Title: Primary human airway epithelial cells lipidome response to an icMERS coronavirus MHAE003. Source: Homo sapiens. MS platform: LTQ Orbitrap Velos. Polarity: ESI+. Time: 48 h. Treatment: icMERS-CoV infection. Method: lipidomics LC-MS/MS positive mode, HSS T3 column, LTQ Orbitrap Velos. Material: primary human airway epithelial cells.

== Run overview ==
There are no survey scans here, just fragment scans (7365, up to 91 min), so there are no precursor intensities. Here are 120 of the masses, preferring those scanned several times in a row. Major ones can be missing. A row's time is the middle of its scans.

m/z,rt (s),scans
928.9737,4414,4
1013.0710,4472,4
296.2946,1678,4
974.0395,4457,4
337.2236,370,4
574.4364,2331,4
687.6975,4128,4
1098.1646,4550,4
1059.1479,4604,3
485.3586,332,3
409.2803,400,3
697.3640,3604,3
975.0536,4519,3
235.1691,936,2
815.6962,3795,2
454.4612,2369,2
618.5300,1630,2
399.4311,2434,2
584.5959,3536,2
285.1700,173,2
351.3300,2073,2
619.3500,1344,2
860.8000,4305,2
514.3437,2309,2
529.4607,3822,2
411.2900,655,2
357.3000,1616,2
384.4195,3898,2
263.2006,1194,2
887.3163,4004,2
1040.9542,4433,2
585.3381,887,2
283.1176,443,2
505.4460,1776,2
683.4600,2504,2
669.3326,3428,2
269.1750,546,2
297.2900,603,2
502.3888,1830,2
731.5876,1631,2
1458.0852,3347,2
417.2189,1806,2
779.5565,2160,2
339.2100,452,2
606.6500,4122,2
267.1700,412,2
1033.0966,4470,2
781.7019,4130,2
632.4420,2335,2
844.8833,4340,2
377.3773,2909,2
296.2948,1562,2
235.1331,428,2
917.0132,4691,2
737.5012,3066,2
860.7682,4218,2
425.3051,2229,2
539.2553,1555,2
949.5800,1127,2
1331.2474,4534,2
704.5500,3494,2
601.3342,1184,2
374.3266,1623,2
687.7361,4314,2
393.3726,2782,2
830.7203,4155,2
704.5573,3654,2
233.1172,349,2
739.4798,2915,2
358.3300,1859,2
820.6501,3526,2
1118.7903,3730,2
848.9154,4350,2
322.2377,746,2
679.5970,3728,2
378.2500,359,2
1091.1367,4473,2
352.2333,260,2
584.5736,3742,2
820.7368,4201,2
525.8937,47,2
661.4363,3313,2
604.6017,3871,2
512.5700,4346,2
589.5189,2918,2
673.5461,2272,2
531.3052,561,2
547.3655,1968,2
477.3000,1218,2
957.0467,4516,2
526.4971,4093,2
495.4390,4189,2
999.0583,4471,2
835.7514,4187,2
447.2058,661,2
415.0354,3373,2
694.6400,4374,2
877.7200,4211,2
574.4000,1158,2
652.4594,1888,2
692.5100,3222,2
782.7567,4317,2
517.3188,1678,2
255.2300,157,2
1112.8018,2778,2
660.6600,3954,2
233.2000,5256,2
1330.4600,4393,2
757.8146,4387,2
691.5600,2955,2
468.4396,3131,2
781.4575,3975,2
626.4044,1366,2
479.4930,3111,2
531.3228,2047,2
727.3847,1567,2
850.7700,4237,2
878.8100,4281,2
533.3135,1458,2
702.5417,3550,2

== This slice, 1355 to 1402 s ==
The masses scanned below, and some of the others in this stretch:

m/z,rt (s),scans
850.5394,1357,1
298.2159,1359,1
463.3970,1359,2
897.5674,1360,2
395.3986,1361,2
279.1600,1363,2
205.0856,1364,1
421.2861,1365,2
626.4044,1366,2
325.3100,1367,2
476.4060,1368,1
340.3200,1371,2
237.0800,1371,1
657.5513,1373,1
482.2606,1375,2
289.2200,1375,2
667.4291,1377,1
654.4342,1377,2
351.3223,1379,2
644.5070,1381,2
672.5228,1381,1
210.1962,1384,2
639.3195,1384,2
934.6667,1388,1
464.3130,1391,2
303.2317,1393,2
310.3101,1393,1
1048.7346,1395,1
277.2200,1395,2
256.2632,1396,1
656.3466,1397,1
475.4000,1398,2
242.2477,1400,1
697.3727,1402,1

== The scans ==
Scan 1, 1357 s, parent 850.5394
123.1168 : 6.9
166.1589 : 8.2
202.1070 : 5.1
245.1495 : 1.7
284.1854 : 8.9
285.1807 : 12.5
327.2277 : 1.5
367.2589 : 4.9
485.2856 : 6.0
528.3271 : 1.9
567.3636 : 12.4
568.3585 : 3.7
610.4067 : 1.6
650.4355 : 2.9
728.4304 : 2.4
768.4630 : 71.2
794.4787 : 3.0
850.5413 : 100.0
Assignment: Small ions: 166.1589 C11H20N+, 123.1168 C9H15+. Formula: undetermined. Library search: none.

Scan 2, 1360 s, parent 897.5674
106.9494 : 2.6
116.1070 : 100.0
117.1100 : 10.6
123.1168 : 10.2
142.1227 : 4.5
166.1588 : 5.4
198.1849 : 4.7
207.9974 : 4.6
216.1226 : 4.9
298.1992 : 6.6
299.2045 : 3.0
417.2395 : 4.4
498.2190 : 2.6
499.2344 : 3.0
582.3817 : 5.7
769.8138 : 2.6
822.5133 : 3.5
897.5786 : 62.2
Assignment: Small ions: 166.1588 C11H20N+, 123.1168 C9H15+. Formula: undetermined. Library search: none.

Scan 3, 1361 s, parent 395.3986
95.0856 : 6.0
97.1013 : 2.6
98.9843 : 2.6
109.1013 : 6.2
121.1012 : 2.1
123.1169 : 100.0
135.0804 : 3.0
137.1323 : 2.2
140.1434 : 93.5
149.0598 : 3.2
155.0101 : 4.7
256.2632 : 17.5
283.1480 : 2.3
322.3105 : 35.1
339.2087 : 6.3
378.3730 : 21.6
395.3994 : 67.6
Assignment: [M+H]+ of C25H50N2O; a weak lead is N-(2,2,6,6-tetramethylpiperidin-4-yl)hexadecanamide, CCCCCCCCCCCCCCCC(=O)NC1CC(C)(C)NC(C)(C)C1 or something close to it. Class: Fatty Acyls.
Peak formulas, by exact mass: m/z 95.0856 C7H11+; m/z 109.1013 C8H13+; m/z 123.1169 C9H15+; m/z 140.1434 C9H18N+; m/z 256.2632 C16H34NO+; m/z 322.3105 C21H40NO+ (loss of C4H11N); m/z 378.3730 C25H48NO+ (loss of NH3); m/z 395.3994 precursor

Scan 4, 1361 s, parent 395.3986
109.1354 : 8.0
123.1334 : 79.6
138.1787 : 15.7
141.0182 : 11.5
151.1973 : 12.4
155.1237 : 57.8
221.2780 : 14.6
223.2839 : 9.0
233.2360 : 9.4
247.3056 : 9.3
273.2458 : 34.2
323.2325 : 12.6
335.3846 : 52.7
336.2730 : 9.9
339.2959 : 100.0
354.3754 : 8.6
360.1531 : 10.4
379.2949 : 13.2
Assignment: The ion is C25H51N2O+. This scan alone may not settle the call. Much of the strong signal is not assigned to this ion.

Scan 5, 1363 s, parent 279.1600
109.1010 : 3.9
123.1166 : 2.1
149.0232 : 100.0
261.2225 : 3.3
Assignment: [M+H]+ of C16H22O4; a weak lead is Dibutyl phthalate, CCCCOC(=O)c1ccccc1C(=O)OCCCC or something close to it. Class: Benzene and substituted derivatives.
Peak formulas, by exact mass: m/z 149.0232 C8H5O3+

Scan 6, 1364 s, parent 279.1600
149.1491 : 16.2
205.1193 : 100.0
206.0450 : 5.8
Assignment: The ion is C16H23O4+. This scan alone may not settle the call. Much of the strong signal is not assigned to this ion.

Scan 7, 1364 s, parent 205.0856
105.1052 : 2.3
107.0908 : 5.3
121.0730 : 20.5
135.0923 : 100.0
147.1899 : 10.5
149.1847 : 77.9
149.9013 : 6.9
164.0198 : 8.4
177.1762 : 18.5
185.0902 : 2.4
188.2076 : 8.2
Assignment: Best ion formula, uncertain: C12H13O3+. This scan alone may not settle the call. Much of the strong signal is not assigned to this ion.

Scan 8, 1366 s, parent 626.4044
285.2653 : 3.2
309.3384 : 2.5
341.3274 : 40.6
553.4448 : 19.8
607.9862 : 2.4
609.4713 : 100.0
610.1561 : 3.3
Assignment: The ion is C37H56NO7+. This scan alone may not settle the call. Much of the strong signal is not assigned to this ion.

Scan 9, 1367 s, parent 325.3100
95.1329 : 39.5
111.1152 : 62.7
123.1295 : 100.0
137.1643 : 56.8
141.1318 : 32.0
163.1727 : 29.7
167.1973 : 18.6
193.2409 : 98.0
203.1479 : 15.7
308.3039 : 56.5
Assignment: The ion is C21H41O2+. This scan alone may not settle the call. Much of the strong signal is not assigned to this ion.

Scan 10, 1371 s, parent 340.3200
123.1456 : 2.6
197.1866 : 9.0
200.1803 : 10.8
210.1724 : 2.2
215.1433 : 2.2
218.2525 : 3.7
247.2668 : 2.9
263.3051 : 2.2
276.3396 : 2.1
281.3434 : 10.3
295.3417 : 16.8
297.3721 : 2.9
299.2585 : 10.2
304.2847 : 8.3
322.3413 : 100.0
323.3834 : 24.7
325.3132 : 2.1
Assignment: The ion is C21H42NO2+. This scan alone may not settle the call. Much of the strong signal is not assigned to this ion.

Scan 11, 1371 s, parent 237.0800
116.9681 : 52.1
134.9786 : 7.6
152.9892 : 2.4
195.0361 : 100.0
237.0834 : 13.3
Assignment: Reads as inorganic or metal-containing ion.

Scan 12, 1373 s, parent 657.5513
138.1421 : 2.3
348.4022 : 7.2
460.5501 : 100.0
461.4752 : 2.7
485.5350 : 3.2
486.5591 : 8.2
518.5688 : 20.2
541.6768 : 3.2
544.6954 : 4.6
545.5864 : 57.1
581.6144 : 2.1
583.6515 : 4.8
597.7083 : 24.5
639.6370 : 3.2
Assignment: Reads as inorganic or metal-containing ion. This scan alone may not settle the call.

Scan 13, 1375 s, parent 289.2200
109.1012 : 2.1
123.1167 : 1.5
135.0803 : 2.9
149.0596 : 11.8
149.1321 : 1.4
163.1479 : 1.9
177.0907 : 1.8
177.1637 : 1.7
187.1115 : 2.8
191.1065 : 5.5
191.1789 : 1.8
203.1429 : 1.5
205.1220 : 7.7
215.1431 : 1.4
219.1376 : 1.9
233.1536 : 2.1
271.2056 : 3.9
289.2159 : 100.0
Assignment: Formula: undetermined. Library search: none.

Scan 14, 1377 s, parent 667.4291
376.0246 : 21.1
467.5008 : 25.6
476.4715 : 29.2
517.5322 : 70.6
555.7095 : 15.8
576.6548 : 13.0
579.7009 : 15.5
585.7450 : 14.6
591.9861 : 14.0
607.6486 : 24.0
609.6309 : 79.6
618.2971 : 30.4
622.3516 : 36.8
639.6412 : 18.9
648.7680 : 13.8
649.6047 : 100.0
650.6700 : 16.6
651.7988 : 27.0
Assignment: Best ion formula, uncertain: C39H59N2O7+. Another ion of the same compound would help confirm this. Much of the strong signal is not assigned to this ion.

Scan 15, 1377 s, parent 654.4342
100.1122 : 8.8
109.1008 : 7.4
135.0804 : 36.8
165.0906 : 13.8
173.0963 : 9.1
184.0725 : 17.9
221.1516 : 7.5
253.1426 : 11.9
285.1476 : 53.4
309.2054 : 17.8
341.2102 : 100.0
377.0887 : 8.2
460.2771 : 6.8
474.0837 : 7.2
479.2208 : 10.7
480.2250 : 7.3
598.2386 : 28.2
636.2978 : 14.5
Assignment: Best ion formula, uncertain: C39H60NO7+.
Peak formulas, by exact mass: m/z 109.1008 C8H13+; m/z 135.0804 C9H11O+; m/z 165.0906 C10H13O2+; m/z 173.0963 C12H13O+; m/z 253.1426 C14H21O4+; m/z 285.1476 C18H21O3+; m/z 309.2054 C18H29O4+; m/z 341.2102 C22H29O3+

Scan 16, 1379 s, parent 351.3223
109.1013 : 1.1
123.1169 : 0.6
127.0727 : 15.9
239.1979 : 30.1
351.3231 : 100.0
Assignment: Ion C19H39N6+, likely [M+H]+ of C19H38N6; structure open.
Structure candidates for C19H38N6 [M+H]+, most likely first: CC(C)(C)CC(C)(C)Nc1nc(N)nc(NC(C)(C)CC(C)(C)C)n1 (in silico), p=18%; none of these, p=82%
Peak formulas, by exact mass: m/z 239.1979 C11H23N6+; m/z 351.3231 precursor

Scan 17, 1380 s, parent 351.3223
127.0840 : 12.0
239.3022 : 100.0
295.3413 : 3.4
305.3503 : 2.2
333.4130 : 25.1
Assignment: Best ion formula, uncertain: C19H39N6+. This scan alone may not settle the call.

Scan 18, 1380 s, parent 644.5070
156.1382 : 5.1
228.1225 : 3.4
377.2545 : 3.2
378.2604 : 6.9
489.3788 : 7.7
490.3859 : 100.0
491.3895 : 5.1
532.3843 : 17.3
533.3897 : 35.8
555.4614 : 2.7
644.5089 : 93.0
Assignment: Reads as inorganic or metal-containing ion. This scan alone may not settle the call.

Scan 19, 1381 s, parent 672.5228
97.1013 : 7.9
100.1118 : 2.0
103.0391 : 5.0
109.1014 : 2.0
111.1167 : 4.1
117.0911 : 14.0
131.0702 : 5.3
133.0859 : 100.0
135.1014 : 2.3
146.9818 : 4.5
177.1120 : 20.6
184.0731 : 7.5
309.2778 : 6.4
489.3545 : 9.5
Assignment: Ion C34H74NO11+, likely [M+NH4]+ of C34H70O11; structure open. Class: Organooxygen compounds. This scan alone may not settle the call.
Structure candidates for C34H70O11 [M+NH4]+, most likely first: CCCCCCCCCCCCCCOCCOCCOCCOCCOCCOCCOCCOCCOCCOCCO, p=39%; none of these, p=61%
Peak formulas, by exact mass: m/z 97.1013 C7H13+; m/z 103.0391 C4H7O3+; m/z 111.1167 C8H15+; m/z 117.0911 C6H13O2+; m/z 131.0702 C6H11O3+; m/z 133.0859 C6H13O3+; m/z 177.1120 C8H17O4+; m/z 309.2778 C20H37O2+

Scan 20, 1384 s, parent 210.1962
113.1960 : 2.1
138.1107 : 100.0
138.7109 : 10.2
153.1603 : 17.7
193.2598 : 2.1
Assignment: The ion is C12H24N3+. This scan alone may not settle the call. Much of the strong signal is not assigned to this ion.

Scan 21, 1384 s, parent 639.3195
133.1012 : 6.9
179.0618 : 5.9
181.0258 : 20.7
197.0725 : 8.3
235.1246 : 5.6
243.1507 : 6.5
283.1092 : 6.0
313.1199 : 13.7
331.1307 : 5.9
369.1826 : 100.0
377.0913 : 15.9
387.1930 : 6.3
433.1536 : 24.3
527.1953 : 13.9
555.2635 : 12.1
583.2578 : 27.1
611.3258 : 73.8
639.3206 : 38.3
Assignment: Mass differences fit CO to 611.3258, C4H8 to 583.2578. Small ions: 133.1012 C10H13+. Formula: undetermined. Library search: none.

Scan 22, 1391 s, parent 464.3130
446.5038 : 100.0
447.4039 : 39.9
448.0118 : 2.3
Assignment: The ion is C23H47NO6P+. This scan alone may not settle the call. Much of the strong signal is not assigned to this ion.

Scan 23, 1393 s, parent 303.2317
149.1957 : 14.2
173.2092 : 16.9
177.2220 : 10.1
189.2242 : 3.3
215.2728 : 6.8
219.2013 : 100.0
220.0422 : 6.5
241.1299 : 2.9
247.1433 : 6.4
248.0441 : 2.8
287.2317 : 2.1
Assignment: Best ion formula, uncertain: C20H31O2+. This scan alone may not settle the call. Much of the strong signal is not assigned to this ion.

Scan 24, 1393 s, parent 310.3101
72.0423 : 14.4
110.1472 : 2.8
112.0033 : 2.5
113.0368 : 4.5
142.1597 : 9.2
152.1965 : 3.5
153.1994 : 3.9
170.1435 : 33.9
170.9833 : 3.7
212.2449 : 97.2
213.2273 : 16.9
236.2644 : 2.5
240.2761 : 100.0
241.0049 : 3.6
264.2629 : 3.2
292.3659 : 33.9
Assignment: Best ion formula, uncertain: C20H40NO+. This scan alone may not settle the call. Much of the strong signal is not assigned to this ion.

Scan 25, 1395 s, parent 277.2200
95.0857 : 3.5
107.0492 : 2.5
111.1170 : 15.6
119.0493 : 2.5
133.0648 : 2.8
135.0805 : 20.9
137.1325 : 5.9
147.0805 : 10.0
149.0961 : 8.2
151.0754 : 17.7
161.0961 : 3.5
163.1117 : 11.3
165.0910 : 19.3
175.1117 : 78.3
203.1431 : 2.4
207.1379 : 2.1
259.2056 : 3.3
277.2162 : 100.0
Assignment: Formula: undetermined. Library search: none.

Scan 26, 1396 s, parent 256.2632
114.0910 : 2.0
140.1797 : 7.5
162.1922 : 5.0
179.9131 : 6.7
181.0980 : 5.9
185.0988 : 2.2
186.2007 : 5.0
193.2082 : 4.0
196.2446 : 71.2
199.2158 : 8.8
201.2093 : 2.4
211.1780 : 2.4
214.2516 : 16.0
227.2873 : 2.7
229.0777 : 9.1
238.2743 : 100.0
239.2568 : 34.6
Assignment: The ion is C16H34NO+. This scan alone may not settle the call. Much of the strong signal is not assigned to this ion.

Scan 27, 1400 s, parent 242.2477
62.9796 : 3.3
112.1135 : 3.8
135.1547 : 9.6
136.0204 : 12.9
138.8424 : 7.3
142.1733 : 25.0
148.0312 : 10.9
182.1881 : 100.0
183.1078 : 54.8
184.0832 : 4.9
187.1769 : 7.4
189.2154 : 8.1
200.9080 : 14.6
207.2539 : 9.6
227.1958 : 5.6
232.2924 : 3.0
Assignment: Best ion formula, uncertain: C15H32NO+. This scan alone may not settle the call. Much of the strong signal is not assigned to this ion.

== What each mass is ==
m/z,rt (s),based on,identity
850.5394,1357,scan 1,no label
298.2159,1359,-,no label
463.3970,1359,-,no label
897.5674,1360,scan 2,no label
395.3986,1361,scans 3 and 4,"tentatively N-(2,2,6,6-tetramethylpiperidin-4-yl)hexadecanamide or an isomer, C25H50N2O [M+H]+, usually a lab contaminant"
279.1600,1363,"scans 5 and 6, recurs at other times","tentatively Dibutyl phthalate or an isomer, C16H22O4 [M+H]+, usually a lab contaminant (perhaps background, or a peak's tail)"
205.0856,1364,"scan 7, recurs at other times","tentatively C12H13O3+ (the spectrum may be mixed) (perhaps background, or a peak's tail)"
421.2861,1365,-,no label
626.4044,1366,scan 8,probably C37H56NO7+ (the spectrum may be mixed)
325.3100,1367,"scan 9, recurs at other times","probably C21H41O2+ (the spectrum may be mixed) (perhaps background, or a peak's tail)"
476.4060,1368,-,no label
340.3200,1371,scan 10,probably C21H42NO2+ (the spectrum may be mixed)
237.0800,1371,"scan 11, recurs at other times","probably an inorganic or metal-containing ion (perhaps background, or a peak's tail)"
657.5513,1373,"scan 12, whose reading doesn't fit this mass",no label
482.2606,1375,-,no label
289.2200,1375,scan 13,no label
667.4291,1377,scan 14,tentatively C39H59N2O7+ (the spectrum may be mixed)
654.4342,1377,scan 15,tentatively C39H60NO7+
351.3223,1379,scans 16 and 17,probably C19H38N6 [M+H]+
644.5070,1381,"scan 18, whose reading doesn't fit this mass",no label
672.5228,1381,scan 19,probably C34H70O11 [M+NH4]+
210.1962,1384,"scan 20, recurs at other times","probably C12H24N3+ (the spectrum may be mixed) (perhaps background, or a peak's tail)"
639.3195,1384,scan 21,no label
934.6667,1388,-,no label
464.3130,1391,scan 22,probably C23H47NO6P+ (the spectrum may be mixed)
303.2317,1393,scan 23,tentatively C20H31O2+ (the spectrum may be mixed)
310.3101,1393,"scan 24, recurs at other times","tentatively C20H40NO+ (the spectrum may be mixed) (perhaps background, or a peak's tail)"
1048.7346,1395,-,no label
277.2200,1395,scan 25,no label
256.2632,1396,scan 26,probably C16H34NO+ (the spectrum may be mixed)
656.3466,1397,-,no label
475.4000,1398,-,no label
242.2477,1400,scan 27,tentatively C15H32NO+ (the spectrum may be mixed)
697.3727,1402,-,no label